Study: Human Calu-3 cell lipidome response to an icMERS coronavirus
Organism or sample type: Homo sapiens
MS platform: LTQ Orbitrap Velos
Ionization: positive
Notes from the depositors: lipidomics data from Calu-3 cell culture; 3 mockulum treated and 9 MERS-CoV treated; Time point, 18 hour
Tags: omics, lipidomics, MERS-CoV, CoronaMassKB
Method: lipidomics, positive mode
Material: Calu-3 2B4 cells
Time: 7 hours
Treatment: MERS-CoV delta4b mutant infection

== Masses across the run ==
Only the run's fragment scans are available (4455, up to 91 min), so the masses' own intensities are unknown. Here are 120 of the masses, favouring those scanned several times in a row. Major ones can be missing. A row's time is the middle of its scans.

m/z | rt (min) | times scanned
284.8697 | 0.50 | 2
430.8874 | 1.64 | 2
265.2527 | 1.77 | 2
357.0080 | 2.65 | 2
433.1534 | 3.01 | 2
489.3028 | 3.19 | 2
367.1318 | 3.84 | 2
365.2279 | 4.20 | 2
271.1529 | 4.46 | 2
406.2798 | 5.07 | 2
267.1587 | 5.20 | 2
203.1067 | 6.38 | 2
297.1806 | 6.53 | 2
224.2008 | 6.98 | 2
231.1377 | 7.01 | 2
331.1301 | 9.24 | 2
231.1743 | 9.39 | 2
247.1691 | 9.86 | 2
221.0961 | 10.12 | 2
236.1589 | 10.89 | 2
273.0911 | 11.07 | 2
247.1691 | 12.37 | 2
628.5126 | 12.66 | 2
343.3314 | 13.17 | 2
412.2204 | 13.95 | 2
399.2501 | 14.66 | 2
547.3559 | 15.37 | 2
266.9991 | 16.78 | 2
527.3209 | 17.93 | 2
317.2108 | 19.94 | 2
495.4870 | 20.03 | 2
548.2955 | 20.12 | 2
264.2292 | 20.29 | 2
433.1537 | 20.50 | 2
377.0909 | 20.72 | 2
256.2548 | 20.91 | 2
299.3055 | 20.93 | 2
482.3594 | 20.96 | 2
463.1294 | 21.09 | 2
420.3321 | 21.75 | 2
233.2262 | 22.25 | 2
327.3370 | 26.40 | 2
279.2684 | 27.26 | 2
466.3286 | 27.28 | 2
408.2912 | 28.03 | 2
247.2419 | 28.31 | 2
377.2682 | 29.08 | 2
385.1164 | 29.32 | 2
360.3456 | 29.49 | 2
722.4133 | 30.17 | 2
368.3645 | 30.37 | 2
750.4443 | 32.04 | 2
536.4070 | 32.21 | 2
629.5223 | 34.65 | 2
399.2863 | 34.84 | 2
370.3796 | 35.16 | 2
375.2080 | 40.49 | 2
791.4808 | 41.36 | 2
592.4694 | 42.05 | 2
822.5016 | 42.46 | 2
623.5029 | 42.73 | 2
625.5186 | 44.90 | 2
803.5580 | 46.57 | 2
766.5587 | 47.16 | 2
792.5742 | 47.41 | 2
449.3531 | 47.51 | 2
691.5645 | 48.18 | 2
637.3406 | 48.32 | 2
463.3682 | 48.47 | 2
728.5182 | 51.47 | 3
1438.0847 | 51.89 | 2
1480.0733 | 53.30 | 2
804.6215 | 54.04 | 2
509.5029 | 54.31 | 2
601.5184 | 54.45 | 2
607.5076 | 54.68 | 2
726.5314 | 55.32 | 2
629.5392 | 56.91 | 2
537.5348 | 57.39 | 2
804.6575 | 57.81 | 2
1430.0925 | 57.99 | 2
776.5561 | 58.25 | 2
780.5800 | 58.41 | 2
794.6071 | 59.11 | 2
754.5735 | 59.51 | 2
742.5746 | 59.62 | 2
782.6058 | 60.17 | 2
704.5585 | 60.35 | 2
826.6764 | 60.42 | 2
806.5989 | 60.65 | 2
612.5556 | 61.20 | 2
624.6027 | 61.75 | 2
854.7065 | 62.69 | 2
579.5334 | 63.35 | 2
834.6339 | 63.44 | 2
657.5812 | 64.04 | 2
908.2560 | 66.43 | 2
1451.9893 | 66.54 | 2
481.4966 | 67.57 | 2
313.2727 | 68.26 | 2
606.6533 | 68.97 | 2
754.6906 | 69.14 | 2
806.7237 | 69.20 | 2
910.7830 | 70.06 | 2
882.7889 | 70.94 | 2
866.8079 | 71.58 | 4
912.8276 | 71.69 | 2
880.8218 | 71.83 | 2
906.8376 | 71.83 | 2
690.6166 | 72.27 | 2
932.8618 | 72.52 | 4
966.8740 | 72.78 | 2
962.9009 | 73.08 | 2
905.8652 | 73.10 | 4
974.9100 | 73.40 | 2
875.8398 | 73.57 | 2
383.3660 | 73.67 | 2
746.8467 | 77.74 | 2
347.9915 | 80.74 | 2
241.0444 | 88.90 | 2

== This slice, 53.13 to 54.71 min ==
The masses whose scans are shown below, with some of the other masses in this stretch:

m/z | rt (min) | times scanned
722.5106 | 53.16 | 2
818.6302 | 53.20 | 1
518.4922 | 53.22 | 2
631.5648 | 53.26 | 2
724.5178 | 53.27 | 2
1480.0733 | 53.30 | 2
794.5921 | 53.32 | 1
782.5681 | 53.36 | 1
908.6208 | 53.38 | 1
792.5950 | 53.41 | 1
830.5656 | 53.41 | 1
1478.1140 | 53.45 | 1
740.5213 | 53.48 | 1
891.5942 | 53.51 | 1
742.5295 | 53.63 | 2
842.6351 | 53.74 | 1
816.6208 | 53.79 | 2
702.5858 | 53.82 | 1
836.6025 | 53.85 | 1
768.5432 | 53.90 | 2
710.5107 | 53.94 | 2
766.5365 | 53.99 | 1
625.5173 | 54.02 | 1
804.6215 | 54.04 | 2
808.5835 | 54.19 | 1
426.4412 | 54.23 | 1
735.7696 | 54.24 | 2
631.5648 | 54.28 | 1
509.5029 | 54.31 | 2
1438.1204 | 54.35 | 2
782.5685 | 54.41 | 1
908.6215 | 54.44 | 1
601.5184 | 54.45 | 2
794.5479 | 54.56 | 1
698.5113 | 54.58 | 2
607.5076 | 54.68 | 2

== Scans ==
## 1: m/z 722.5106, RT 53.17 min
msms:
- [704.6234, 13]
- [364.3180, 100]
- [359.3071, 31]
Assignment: Ion formula probably C41H73NO7P+. A better scan would help confirm this.

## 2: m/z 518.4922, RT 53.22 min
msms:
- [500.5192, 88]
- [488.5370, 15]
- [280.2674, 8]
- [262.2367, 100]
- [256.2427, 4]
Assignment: Composition C34H64NO2+; not identified further. A better scan would help confirm this. Much of the strong signal is not assigned to this ion.

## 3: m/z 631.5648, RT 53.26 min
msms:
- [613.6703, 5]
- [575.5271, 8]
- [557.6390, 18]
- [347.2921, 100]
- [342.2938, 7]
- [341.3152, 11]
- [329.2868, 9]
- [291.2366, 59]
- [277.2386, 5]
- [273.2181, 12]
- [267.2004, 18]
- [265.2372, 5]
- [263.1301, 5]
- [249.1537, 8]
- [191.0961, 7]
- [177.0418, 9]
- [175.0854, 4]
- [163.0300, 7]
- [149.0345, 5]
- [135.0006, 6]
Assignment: Ion formula probably C41H75O4+. A better scan would help confirm this.

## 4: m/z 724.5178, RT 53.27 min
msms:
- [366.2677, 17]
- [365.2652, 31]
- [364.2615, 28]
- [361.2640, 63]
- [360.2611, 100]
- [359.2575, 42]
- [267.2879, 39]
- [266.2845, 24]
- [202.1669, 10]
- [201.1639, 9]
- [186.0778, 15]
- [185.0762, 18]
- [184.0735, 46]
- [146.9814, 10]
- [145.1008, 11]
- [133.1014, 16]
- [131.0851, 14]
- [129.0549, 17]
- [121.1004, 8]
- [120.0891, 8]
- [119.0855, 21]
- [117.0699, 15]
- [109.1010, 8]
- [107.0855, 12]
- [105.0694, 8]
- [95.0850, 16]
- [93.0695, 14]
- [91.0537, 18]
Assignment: Composition C41H73NO7P+; not identified further. Class: Glycerophospholipids. The selected precursor is its M+2 isotope peak.

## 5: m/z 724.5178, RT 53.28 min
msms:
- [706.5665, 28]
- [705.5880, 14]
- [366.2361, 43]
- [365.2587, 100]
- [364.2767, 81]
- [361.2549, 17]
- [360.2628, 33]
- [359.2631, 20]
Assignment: Ion formula probably C41H73NO7P+. The selected precursor is its M+2 isotope peak.

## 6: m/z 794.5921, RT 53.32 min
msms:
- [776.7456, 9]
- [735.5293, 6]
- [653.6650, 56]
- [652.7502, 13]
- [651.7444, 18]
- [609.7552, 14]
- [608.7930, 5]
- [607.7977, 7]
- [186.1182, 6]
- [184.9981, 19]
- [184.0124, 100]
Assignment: Ion formula probably C42H85NO10P+. A better scan would help confirm this.

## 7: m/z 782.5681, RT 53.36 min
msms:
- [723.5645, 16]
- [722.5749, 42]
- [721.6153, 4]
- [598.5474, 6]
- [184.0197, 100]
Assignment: Ion formula probably C44H81NO8P+.

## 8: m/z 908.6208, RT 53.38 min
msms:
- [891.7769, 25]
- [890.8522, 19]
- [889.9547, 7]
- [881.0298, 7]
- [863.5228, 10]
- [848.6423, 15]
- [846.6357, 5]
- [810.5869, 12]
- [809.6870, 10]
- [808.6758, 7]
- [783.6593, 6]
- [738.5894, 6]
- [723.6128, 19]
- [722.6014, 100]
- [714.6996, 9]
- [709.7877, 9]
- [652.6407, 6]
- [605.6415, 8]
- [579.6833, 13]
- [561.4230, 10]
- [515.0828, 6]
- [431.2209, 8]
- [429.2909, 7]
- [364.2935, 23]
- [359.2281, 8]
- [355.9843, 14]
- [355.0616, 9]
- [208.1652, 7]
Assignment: Ion formula probably C47H91NO13P+. A better scan would help confirm this.

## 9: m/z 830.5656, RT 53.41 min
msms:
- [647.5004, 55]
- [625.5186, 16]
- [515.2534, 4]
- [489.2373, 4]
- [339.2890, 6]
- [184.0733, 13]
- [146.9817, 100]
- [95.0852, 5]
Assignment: Ion C46H82NNaO8P+, likely [M+Na]+ of C46H82NO8P; structure open. Class: Glycerophospholipids.
Assigned peaks: 515.2534: C27H41NaO6P+; 489.2373: C25H39NaO6P+; 339.2890: C21H39O3+; 146.9817: C2H5NaO4P+; 95.0852: C7H11+

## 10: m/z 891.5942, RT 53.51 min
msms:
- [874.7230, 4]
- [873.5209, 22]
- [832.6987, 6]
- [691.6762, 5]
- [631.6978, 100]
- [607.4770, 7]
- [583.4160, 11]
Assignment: Ion formula probably C47H88O13P+. This ion alone may not settle the call. Much of the strong signal is not assigned to this ion.

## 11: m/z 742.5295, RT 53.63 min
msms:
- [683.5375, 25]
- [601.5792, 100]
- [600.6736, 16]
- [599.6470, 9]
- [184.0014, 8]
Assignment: Probably PE 36:4, C41H74NO8P, as [M+H]+. The selected precursor is its M+2 isotope peak.

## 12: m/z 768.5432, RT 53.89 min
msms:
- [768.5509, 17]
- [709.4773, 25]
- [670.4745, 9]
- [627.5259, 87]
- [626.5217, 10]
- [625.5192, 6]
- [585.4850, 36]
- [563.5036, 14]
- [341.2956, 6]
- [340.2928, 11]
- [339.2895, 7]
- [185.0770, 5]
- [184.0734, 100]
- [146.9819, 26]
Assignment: Ion formula probably C43H77NO8P+. The selected precursor is its M+2 isotope peak.

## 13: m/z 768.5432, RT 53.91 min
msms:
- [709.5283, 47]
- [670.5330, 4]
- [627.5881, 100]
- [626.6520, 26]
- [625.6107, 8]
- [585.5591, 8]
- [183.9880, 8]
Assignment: Composition C43H77NO8P+; not identified further. The selected precursor is its M+2 isotope peak.

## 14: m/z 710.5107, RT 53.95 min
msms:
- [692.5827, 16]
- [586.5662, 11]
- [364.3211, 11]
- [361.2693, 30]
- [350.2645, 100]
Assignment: Ion formula probably C40H73NO7P+. A better scan would help confirm this.

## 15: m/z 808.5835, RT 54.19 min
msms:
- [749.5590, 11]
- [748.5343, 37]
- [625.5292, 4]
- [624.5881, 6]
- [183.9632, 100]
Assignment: Ion C46H83NO8P+, likely [M+H]+ of C46H82NO8P; structure open. Class: Glycerophospholipids.
Assigned peaks: 625.5292: C38H74O4P+; 183.9632: C2H3NO7P+

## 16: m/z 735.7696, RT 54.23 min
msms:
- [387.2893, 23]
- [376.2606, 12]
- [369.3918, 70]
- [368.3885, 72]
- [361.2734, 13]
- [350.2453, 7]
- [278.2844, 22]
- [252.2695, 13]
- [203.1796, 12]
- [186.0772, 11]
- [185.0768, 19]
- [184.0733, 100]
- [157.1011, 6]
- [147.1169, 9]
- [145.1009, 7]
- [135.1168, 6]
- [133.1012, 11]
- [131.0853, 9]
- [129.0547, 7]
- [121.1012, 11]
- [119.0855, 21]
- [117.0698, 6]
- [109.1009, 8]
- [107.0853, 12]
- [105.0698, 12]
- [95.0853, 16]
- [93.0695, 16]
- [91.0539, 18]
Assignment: The ion at 368.3885 would be the monomer if this is a proton-bound dimer. Small ions: 157.1011 C12H13+, 147.1169 C11H15+, 145.1009 C11H13+, 135.1168 C10H15+, 133.1012 C10H13+, 131.0853 C10H11+, 129.0547 C6H9O3+, 121.1012 C9H13+, 119.0855 C9H11+, 117.0698 C9H9+, 109.1009 C8H13+, 107.0853 C8H11+, 105.0698 C8H9+, 95.0853 C7H11+, 93.0695 C7H9+, 91.0539 C7H7+. Formula: undetermined. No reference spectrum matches.

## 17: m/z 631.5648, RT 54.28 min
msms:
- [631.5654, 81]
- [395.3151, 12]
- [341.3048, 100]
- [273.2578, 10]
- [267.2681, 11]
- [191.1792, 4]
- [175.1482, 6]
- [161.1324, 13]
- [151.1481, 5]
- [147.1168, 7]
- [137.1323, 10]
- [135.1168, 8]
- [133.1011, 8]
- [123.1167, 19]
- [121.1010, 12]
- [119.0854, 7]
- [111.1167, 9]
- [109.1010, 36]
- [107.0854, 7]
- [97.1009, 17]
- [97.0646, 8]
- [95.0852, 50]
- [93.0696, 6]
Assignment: Ion C41H75O4+, likely [M+H-H2O]+ of C41H76O5; structure open. Class: Glycerolipids.
Assigned peaks: 631.5654: C41H75O4+ precursor; 395.3151: C24H43O4+; 341.3048: C21H41O3+; 273.2578: C20H33+; 267.2681: C18H35O+; 191.1792: C14H23+; 175.1482: C13H19+; 161.1324: C12H17+; 151.1481: C11H19+; 147.1168: C11H15+; 137.1323: C10H17+; 135.1168: C10H15+; 133.1011: C10H13+; 123.1167: C9H15+; 121.1010: C9H13+; 119.0854: C9H11+; 111.1167: C8H15+; 109.1010: C8H13+; 107.0854: C8H11+; 97.1009: C7H13+; 97.0646: C6H9O+; 95.0852: C7H11+; 93.0696: C7H9+

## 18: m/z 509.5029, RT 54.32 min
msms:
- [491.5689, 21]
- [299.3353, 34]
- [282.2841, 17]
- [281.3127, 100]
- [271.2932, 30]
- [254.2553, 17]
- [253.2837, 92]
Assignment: Composition C32H65N2O2+; not identified further. A better scan would help confirm this. Much of the strong signal is not assigned to this ion.

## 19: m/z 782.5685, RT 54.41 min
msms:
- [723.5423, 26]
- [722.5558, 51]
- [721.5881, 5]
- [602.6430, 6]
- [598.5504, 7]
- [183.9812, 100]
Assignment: Ion formula probably C44H81NO8P+.

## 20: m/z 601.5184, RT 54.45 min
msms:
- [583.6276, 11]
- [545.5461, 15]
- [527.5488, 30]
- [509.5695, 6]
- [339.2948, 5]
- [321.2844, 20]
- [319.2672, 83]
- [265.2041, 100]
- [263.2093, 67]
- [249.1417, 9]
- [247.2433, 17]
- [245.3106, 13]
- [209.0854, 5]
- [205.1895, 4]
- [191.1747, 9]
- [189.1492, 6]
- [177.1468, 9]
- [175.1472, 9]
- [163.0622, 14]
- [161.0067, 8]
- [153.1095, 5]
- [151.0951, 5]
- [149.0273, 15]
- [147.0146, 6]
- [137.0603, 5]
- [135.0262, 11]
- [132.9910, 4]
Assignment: Ion formula probably C39H69O4+. A better scan would help confirm this.

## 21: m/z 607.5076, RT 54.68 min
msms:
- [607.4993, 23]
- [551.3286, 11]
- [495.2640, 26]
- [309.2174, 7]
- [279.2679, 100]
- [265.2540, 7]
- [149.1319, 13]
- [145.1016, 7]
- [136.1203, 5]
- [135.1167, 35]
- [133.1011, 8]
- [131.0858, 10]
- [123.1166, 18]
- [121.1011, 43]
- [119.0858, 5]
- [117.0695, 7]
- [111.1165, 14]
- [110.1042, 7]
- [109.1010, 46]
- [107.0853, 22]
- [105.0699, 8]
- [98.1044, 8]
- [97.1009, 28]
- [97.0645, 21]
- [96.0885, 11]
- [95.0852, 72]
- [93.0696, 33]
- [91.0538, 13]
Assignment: Ion formula probably C41H67O3+.
Assigned peaks: 279.2679: C19H35O+; 149.1319: C11H17+; 145.1016: C11H13+; 135.1167: C10H15+; 133.1011: C10H13+; 131.0858: C10H11+; 123.1166: C9H15+; 121.1011: C9H13+; 119.0858: C9H11+; 117.0695: C9H9+; 111.1165: C8H15+; 109.1010: C8H13+; 107.0853: C8H11+; 105.0699: C8H9+; 97.1009: C7H13+; 97.0645: C6H9O+; 95.0852: C7H11+; 93.0696: C7H9+; 91.0538: C7H7+

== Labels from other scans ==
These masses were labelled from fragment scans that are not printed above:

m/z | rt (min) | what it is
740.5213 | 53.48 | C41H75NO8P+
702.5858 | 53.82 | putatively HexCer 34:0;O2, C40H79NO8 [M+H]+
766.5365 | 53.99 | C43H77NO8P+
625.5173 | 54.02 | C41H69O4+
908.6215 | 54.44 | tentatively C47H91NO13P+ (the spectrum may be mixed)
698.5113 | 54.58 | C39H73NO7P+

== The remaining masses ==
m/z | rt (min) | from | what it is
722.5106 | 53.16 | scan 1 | tentatively C41H73NO7P+
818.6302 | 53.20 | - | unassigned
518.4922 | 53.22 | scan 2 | probably C34H64NO2+ (the spectrum may be mixed)
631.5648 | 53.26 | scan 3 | tentatively C41H75O4+
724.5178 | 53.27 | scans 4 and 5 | perhaps an isotope peak of C41H73NO7P+
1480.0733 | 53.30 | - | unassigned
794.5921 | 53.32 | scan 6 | tentatively C42H85NO10P+
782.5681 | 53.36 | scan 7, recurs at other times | tentatively C44H81NO8P+ (perhaps background, or a peak's tail)
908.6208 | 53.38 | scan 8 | tentatively C47H91NO13P+
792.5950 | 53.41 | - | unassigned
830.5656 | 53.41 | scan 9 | probably C46H82NO8P [M+Na]+
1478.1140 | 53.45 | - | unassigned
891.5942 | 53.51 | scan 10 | tentatively C47H88O13P+ (the spectrum may be mixed)
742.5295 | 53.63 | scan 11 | perhaps an isotope peak of C41H75NO8P+
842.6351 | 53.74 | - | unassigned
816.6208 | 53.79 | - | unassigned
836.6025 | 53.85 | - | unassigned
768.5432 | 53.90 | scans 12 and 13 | perhaps an isotope peak of C43H77NO8P+
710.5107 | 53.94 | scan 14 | tentatively C40H73NO7P+
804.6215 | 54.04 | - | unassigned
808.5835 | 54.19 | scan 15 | probably C46H82NO8P [M+H]+
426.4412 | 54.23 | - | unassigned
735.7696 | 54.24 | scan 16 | unassigned
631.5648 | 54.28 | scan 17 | probably C41H76O5 [M+H-H2O]+
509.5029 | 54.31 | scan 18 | probably C32H65N2O2+ (the spectrum may be mixed)
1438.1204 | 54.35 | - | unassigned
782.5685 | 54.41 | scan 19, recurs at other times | tentatively C44H81NO8P+ (perhaps background, or a peak's tail)
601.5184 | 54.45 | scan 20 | tentatively C39H69O4+
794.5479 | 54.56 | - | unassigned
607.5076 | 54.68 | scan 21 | tentatively C41H67O3+